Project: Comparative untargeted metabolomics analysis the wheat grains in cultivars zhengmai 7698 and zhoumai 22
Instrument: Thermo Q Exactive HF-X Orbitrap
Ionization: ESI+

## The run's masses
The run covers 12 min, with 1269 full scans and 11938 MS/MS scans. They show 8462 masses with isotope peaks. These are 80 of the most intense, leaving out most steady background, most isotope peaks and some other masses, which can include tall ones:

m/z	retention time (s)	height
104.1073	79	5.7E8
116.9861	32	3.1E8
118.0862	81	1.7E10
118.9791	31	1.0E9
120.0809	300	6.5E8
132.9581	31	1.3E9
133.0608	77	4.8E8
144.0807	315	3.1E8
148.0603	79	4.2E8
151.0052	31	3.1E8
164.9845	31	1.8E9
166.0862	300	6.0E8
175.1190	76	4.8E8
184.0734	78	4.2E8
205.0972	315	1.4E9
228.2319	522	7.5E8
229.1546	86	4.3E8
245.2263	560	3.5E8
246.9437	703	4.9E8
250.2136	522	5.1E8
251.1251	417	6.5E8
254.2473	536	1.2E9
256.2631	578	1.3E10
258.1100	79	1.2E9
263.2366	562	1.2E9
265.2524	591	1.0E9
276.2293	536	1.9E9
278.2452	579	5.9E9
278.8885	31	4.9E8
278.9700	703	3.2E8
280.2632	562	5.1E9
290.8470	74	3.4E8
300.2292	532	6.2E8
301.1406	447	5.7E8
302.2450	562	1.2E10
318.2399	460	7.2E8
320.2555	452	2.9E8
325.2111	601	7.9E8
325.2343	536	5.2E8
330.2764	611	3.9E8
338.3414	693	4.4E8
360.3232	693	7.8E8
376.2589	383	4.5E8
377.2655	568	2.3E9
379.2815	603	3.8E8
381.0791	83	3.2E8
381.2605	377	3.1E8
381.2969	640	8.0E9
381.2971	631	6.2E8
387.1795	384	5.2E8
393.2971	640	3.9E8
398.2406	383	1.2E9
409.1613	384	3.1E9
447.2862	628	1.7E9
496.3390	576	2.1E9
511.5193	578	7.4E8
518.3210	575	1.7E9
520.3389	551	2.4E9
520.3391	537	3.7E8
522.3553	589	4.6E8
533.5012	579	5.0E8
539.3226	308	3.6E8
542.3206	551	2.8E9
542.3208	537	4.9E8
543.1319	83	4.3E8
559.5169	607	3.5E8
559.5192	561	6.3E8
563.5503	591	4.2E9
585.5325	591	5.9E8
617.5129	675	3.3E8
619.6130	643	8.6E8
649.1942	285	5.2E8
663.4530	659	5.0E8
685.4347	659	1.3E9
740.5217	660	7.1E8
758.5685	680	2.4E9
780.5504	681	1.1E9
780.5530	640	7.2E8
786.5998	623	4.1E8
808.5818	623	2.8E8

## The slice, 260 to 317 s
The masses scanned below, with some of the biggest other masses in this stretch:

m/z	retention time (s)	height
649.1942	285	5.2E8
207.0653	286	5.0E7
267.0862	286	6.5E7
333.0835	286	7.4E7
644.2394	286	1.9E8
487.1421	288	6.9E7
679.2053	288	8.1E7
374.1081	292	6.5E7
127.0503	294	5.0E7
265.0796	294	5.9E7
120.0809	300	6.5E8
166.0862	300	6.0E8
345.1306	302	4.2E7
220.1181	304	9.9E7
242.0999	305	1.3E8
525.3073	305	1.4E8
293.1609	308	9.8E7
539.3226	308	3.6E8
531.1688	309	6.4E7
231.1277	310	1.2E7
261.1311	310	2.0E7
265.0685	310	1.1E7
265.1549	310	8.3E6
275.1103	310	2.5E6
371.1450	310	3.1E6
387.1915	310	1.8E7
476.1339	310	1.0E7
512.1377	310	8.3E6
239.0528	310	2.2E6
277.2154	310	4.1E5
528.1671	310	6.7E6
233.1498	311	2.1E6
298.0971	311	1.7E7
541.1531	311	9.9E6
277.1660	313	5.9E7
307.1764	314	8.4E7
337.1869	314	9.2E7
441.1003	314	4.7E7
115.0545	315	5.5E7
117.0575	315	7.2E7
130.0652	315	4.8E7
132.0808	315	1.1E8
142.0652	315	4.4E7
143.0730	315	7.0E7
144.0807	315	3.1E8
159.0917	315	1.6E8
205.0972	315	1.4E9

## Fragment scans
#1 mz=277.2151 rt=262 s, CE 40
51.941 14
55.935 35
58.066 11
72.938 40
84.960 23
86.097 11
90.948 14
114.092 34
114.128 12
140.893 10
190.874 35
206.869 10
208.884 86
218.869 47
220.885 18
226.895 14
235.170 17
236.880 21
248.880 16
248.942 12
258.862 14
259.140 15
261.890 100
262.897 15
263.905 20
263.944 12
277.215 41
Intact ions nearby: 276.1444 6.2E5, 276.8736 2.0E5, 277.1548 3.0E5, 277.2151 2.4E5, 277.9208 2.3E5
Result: Reads as inorganic or metal-containing ion. The spectrum may be mixed.

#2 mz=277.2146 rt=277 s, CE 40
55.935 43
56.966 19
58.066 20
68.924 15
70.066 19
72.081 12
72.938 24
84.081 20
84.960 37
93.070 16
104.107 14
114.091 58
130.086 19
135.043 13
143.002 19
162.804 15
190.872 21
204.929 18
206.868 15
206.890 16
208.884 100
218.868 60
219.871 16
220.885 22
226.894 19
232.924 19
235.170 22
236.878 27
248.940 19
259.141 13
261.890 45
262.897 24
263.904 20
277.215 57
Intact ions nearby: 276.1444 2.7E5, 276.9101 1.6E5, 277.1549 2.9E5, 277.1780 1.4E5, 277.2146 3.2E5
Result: Reads as inorganic or metal-containing ion. The spectrum may be mixed.

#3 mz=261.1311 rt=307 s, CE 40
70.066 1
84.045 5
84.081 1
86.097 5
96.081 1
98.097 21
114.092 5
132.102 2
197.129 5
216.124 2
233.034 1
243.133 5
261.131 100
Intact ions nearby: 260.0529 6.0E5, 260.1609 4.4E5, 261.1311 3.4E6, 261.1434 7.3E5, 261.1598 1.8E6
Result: Low-mass fragments fit 114.092 C6H12NO+, 98.097 C6H12N+, 86.097 C5H12N+, 84.081 C5H10N+, 84.045 C4H6NO+. Possible markers: 86.097 (leucine or isoleucine immonium), 84.045 (glutamate or glutamine fragment). Formula: undetermined. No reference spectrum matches. The spectrum may be mixed.

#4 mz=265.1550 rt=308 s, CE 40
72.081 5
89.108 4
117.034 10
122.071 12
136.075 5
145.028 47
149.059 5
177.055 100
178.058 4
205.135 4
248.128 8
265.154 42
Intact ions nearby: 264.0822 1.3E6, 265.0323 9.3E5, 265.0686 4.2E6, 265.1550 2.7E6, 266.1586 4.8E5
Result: Formula C14H20N2O3, ion [M+H]+. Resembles Feruloylputrescine (COc1cc(C=CC(=O)NCCCCN)ccc1O) but not peak for peak; possibly an isomer. Compound class: Phenylpropanoids and polyketides > Cinnamic acids and derivatives.
Peak formulas, by exact mass: 72.081 = C4H10N+ (C10H11NO3 lost); 89.108 = C4H13N2+ (C10H8O3 lost); 117.034 = C8H5O+ (C6H16N2O2 lost); 145.028 = C9H5O2+; 149.059 = C9H9O2+ (C5H12N2O lost); 177.055 = C10H9O3+ (C4H12N2 lost); 248.128 = C14H18NO3+ (NH3 lost); 265.154 = C14H21N2O3+ (precursor)

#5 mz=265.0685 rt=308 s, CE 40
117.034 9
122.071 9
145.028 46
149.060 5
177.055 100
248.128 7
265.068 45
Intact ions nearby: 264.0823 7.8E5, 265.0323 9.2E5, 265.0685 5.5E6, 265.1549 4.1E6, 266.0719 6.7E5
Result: Best ion formula, uncertain: C11H14NaO6+. May be an in-source fragment. The spectrum may be mixed.
Peak formulas, by exact mass: 117.034 = C8H5O+; 145.028 = C9H5O2+; 149.060 = C9H9O2+ (C2H5NaO4 lost); 177.055 = C10H9O3+; 265.068 = C11H14NaO6+ (precursor)

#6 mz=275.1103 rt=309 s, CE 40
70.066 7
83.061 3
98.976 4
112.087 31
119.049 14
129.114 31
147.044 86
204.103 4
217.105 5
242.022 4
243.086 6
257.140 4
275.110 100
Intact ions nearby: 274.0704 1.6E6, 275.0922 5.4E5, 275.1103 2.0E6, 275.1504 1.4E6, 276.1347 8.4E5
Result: Low-mass fragments fit 129.114 C5H13N4+, 112.087 C5H10N3+, 70.066 C4H8N+. Formula: undetermined. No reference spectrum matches. The spectrum may be mixed.

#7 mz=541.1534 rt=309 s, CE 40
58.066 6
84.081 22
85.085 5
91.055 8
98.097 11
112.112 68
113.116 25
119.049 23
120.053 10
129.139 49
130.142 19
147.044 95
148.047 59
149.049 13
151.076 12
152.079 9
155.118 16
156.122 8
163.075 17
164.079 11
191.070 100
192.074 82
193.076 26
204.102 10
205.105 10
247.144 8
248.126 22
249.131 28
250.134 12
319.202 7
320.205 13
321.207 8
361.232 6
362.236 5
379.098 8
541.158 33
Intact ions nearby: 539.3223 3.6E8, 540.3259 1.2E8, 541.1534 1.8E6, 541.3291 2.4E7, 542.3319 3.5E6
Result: Low-mass fragments fit 129.139 C7H17N2+, 112.112 C7H14N+, 98.097 C6H12N+, 91.055 C7H7+, 84.081 C5H10N+, 58.066 C3H8N+. Possible markers: 84.081 (lysine or pipecolate immonium). Formula: undetermined. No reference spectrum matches. The spectrum may be mixed.

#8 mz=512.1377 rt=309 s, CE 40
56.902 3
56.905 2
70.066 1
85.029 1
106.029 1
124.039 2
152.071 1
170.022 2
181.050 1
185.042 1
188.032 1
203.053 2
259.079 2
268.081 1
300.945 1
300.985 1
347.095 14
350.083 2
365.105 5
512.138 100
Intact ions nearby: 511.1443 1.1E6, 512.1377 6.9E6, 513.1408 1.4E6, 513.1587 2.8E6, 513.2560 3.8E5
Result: Likely formula C20H27NO13 ([M+Na]+, ion C20H27NNaO13+).
Peak formulas, by exact mass: 70.066 = C4H8N+; 85.029 = C4H5O2+; 106.029 = C6H4NO+; 124.039 = C6H6NO2+; 152.071 = C8H10NO2+; 170.022 = C8H5NNaO2+; 181.050 = C9H9O4+; 185.042 = C6H10NaO5+; 188.032 = C8H7NNaO3+; 203.053 = C6H12NaO6+; 259.079 = C9H16NaO7+; 347.095 = C12H20NaO10+ (C8H7NO3 lost); 365.105 = C12H22NaO11+ (C8H5NO2 lost); 512.138 = C20H27NNaO13+ (precursor)

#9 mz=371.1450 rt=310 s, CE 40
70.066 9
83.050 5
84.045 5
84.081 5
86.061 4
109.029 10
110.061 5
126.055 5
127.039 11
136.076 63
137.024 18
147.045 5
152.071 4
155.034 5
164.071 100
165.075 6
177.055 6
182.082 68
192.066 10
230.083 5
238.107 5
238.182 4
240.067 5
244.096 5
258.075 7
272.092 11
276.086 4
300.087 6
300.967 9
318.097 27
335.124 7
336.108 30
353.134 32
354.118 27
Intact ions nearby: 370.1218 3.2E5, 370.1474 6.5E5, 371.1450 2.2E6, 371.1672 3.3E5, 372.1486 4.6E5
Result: Best ion formula, uncertain: C16H23N2O8+.
Peak formulas, by exact mass: 70.066 = C4H8N+; 83.050 = C5H7O+; 84.045 = C4H6NO+; 84.081 = C5H10N+; 86.061 = C4H8NO+; 109.029 = C6H5O2+; 110.061 = C6H8NO+; 126.055 = C6H8NO2+; 127.039 = C6H7O3+; 136.076 = C8H10NO+; 137.024 = C7H5O3+; 147.045 = C9H7O2+; 152.071 = C8H10NO2+; 155.034 = C7H7O4+; 164.071 = C9H10NO2+; 177.055 = C10H9O3+ (C6H14N2O5 lost); 182.082 = C9H12NO3+ (C7H11NO5 lost); 192.066 = C10H10NO3+ (C6H13NO5 lost); 230.083 = C13H12NO3+; 238.107 = C12H16NO4+ (C4H7NO4 lost); 240.067 = C14H10NO3+; 258.075 = C14H12NO4+; 272.092 = C15H14NO4+; 276.086 = C14H14NO5+; 300.087 = C16H14NO5+; 318.097 = C16H16NO6+ (2 H2O + NH3 lost); 335.124 = C16H19N2O6+ (2 H2O lost); 336.108 = C16H18NO7+ (H2O + NH3 lost); 353.134 = C16H21N2O7+ (H2O lost); 354.118 = C16H20NO8+ (NH3 lost)

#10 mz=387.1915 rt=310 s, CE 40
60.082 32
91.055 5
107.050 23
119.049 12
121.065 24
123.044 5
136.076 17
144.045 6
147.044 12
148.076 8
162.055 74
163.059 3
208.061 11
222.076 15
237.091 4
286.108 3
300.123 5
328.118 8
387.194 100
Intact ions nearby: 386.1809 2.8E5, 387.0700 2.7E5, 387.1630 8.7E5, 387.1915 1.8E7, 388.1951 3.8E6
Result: Likely formula C21H27N2O5 ([M]+, ion C21H27N2O5+). Likely class: Carboxylic acids and derivatives.
Peak formulas, by exact mass: 60.082 = C3H10N+; 91.055 = C7H7+; 107.050 = C7H7O+; 119.049 = C8H7O+; 121.065 = C8H9O+; 123.044 = C7H7O2+; 136.076 = C8H10NO+; 144.045 = C9H6NO+; 147.044 = C9H7O2+; 148.076 = C9H10NO+; 162.055 = C9H8NO2+; 208.061 = C10H10NO4+ (C11H17NO lost); 222.076 = C11H12NO4+ (C10H15NO lost); 237.091 = C16H13O2+ (C5H14N2O3 lost); 286.108 = C16H16NO4+ (C5H11NO lost); 300.123 = C17H18NO4+ (C4H9NO lost); 328.118 = C18H18NO5+ (C3H9N lost); 387.194 = C21H27N2O5+ (precursor)
Structure candidates for C21H27N2O5 [M]+, most likely first: C[N+](C)(C)C(Cc1ccc(O)cc1)C(=O)NC(Cc1ccc(O)cc1)C(=O)O (in silico): 0.22; something else: 0.78

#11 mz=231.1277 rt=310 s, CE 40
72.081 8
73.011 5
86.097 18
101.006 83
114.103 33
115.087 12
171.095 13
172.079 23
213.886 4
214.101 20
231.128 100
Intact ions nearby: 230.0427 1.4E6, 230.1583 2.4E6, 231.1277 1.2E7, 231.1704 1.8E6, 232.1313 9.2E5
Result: Likely formula C9H18N4OS ([M+H]+, ion C9H19N4OS+). Likely class: Carboxylic acids and derivatives.
Peak formulas, by exact mass: 72.081 = C4H10N+ (C5H9N3OS lost); 73.011 = C3H5S+ (C6H14N4O lost); 86.097 = C5H12N+ (C4H7N3OS lost); 101.006 = C4H5OS+ (C5H14N4 lost); 114.103 = C5H12N3+ (C4H7NOS lost); 115.087 = C5H11N2O+ (C4H8N2S lost); 171.095 = C8H15N2S+ (CH4N2O lost); 172.079 = C8H14NOS+ (CH5N3 lost); 214.101 = C9H16N3OS+ (NH3 lost); 231.128 = C9H19N4OS+ (precursor)
Structure candidates for C9H18N4OS [M+H]+, most likely first: CSC=CC(=O)NCCCCNC(=N)N (in silico): 0.16; CSC=CC(=O)NC(=N)NCCCCN (in silico): 0.04; something else: 0.80

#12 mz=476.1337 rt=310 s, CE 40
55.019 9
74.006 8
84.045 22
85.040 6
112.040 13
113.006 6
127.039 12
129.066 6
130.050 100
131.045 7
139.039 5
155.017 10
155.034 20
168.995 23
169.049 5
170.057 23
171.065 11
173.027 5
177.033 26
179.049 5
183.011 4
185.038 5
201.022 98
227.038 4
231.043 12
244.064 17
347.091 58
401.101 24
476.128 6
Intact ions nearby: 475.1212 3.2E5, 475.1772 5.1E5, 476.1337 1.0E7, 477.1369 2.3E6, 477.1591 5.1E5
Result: Likely formula C18H25N3O10S ([M+H]+, ion C18H26N3O10S+). Likely class: Carboxylic acids and derivatives.
Peak formulas, by exact mass: 55.019 = C3H3O+; 74.006 = C2H4NS+; 84.045 = C4H6NO+; 85.040 = C3H5N2O+; 112.040 = C5H6NO2+; 113.006 = C5H5OS+; 127.039 = C6H7O3+; 129.066 = C5H9N2O2+; 130.050 = C5H8NO3+; 131.045 = C4H7N2O3+; 139.039 = C7H7O3+; 155.017 = C7H7O2S+; 155.034 = C7H7O4+; 168.995 = C7H5O3S+; 169.049 = C8H9O4+; 170.057 = C6H8N3O3+; 171.065 = C8H11O4+; 173.027 = C7H9O3S+; 177.033 = C5H9N2O3S+; 183.011 = C8H7O3S+; 201.022 = C8H9O4S+; 227.038 = C10H11O4S+; 231.043 = C8H11N2O4S+; 244.064 = C10H14NO4S+; 347.091 = C13H19N2O7S+ (C5H7NO3 lost); 401.101 = C16H21N2O8S+ (C2H5NO2 lost)

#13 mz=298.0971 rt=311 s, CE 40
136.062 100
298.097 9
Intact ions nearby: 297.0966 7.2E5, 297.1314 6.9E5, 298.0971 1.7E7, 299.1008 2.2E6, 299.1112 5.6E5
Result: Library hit: 5'-methylthioadenosine; C11H15N5O3S; [M+H]+; CSCC1OC(n2cnc3c(N)ncnc32)C(O)C1O. (Nucleosides, nucleotides, and analogues > 5-deoxyribonucleosides).
Peak formulas, by exact mass: 136.062 = C5H6N5+ protonated adenine; 298.097 = C11H16N5O3S+ (precursor)

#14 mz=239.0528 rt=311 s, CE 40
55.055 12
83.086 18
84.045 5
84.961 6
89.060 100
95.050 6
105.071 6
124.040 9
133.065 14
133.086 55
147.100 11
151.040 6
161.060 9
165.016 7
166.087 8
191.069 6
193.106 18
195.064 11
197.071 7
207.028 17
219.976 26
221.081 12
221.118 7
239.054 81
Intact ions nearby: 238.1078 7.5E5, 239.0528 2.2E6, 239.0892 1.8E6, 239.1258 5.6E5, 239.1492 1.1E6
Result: The ion is C9H12NaO6+. Another ion of the same compound would help confirm this.
Peak formulas, by exact mass: 55.055 = C4H7+ (C5H5NaO6 lost); 83.086 = C6H11+ (C3HNaO6 lost); 89.060 = C4H9O2+ (C5H3NaO4 lost); 95.050 = C6H7O+ (C3H5NaO5 lost); 151.040 = C8H7O3+; 165.016 = C6H6NaO4+ (C3H6O2 lost); 207.028 = C8H8NaO5+ (CH4O lost); 239.054 = C9H12NaO6+ (precursor)

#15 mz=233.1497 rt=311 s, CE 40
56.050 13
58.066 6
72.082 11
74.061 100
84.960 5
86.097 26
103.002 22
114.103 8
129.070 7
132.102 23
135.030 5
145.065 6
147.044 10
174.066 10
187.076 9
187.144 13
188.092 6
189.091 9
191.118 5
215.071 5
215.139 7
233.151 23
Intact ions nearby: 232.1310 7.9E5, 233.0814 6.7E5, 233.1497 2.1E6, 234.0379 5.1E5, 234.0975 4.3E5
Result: Likely formula C10H20N2O4 ([M+H]+, ion C10H21N2O4+). Likely class: Carboxylic acids and derivatives.
Peak formulas, by exact mass: 56.050 = C3H6N+ (C7H15NO4 lost); 58.066 = C3H8N+ (C7H13NO4 lost); 72.082 = C4H10N+ (C6H11NO4 lost); 74.061 = C3H8NO+ (C7H13NO3 lost); 86.097 = C5H12N+ (C5H9NO4 lost); 132.102 = C6H14NO2+ (C4H7NO2 lost); 187.144 = C9H19N2O2+ (CH2O2 lost); 188.092 = C8H14NO4+ (C2H7N lost); 215.139 = C10H19N2O3+ (H2O lost); 233.151 = C10H21N2O4+ (precursor)

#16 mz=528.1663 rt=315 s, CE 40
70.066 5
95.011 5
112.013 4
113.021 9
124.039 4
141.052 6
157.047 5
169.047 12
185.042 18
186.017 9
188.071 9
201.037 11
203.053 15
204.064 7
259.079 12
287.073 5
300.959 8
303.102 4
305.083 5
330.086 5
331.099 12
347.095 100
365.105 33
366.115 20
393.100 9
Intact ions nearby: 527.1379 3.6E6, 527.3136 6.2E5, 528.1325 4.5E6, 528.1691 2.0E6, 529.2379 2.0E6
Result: Likely formula C21H31NO13 ([M+Na]+, ion C21H31NNaO13+). This scan alone may not settle the call. The spectrum may be mixed.
Peak formulas, by exact mass: 70.066 = C4H8N+; 95.011 = C3H4NaO2+; 113.021 = C3H6NaO3+; 124.039 = C6H6NO2+; 141.052 = C5H10NaO3+; 157.047 = C5H10NaO4+; 169.047 = C6H10NaO4+; 185.042 = C6H10NaO5+; 186.017 = C8H5NNaO3+; 188.071 = C11H10NO2+; 201.037 = C6H10NaO6+; 203.053 = C6H12NaO6+; 204.064 = C9H11NNaO3+; 259.079 = C9H16NaO7+; 331.099 = C12H20NaO9+ (C9H11NO4 lost); 347.095 = C12H20NaO10+ (C9H11NO3 lost); 365.105 = C12H22NaO11+ (C9H9NO2 lost); 393.100 = C13H22NaO12+ (C8H9NO lost)

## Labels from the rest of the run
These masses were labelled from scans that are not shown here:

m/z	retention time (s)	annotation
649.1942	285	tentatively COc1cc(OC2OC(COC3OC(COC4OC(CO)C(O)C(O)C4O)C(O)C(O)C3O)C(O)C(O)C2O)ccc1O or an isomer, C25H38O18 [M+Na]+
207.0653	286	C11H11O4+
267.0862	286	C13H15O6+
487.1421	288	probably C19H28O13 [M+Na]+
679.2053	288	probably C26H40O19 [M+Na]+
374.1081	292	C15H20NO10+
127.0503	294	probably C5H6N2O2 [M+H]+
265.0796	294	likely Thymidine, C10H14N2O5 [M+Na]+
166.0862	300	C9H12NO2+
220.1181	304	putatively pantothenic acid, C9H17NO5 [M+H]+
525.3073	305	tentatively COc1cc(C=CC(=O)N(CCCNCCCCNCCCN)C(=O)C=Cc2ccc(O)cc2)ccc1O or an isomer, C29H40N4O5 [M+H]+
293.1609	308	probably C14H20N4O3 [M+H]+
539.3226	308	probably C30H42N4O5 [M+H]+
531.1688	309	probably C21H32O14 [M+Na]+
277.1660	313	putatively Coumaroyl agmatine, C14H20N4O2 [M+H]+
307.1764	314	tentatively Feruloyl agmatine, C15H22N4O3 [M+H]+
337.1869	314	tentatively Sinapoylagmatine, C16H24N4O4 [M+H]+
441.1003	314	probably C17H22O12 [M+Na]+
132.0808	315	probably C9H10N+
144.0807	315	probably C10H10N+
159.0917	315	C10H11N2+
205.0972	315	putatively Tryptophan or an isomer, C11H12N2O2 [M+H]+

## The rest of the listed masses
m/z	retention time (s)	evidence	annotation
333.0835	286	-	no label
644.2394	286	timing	probably [M+NH4]+ of the molecule that gives 649.1942 (C25H38O18)
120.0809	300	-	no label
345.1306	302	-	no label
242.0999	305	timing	probably [M+Na]+ of the molecule that gives 220.1181 (putatively pantothenic acid)
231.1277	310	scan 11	probably C9H18N4OS [M+H]+
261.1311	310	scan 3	no label
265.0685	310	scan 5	tentatively C11H14NaO6+ (the spectrum may be mixed)
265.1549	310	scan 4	tentatively Feruloylputrescine or an isomer, C14H20N2O3 [M+H]+
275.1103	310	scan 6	no label
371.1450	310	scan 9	tentatively C16H23N2O8+
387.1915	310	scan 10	probably C21H27N2O5 [M]+
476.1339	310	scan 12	probably C18H25N3O10S [M+H]+
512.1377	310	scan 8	probably C20H27NO13 [M+Na]+
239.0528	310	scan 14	probably C9H12NaO6+
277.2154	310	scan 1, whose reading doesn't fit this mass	no label
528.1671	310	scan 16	probably C21H31NO13 [M+Na]+ (the spectrum may be mixed)
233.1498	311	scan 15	probably C10H20N2O4 [M+H]+
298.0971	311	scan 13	putatively 5'-methylthioadenosine, C11H15N5O3S [M+H]+
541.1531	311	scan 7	no label
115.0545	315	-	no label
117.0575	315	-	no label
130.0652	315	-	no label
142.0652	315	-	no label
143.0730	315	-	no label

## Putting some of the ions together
- At 285 s, 2 masses probably come from one molecule, tentatively COc1cc(OC2OC(COC3OC(COC4OC(CO)C(O)C(O)C4O)C(O)C(O)C3O)C(O)C(O)C2O)ccc1O or an isomer (C25H38O18): 649.1942 [M+Na]+ and 644.2394 [M+NH4]+.
- At 304 s, 2 masses probably come from one molecule, putatively pantothenic acid (C9H17NO5): 220.1181 [M+H]+ and 242.0999 [M+Na]+.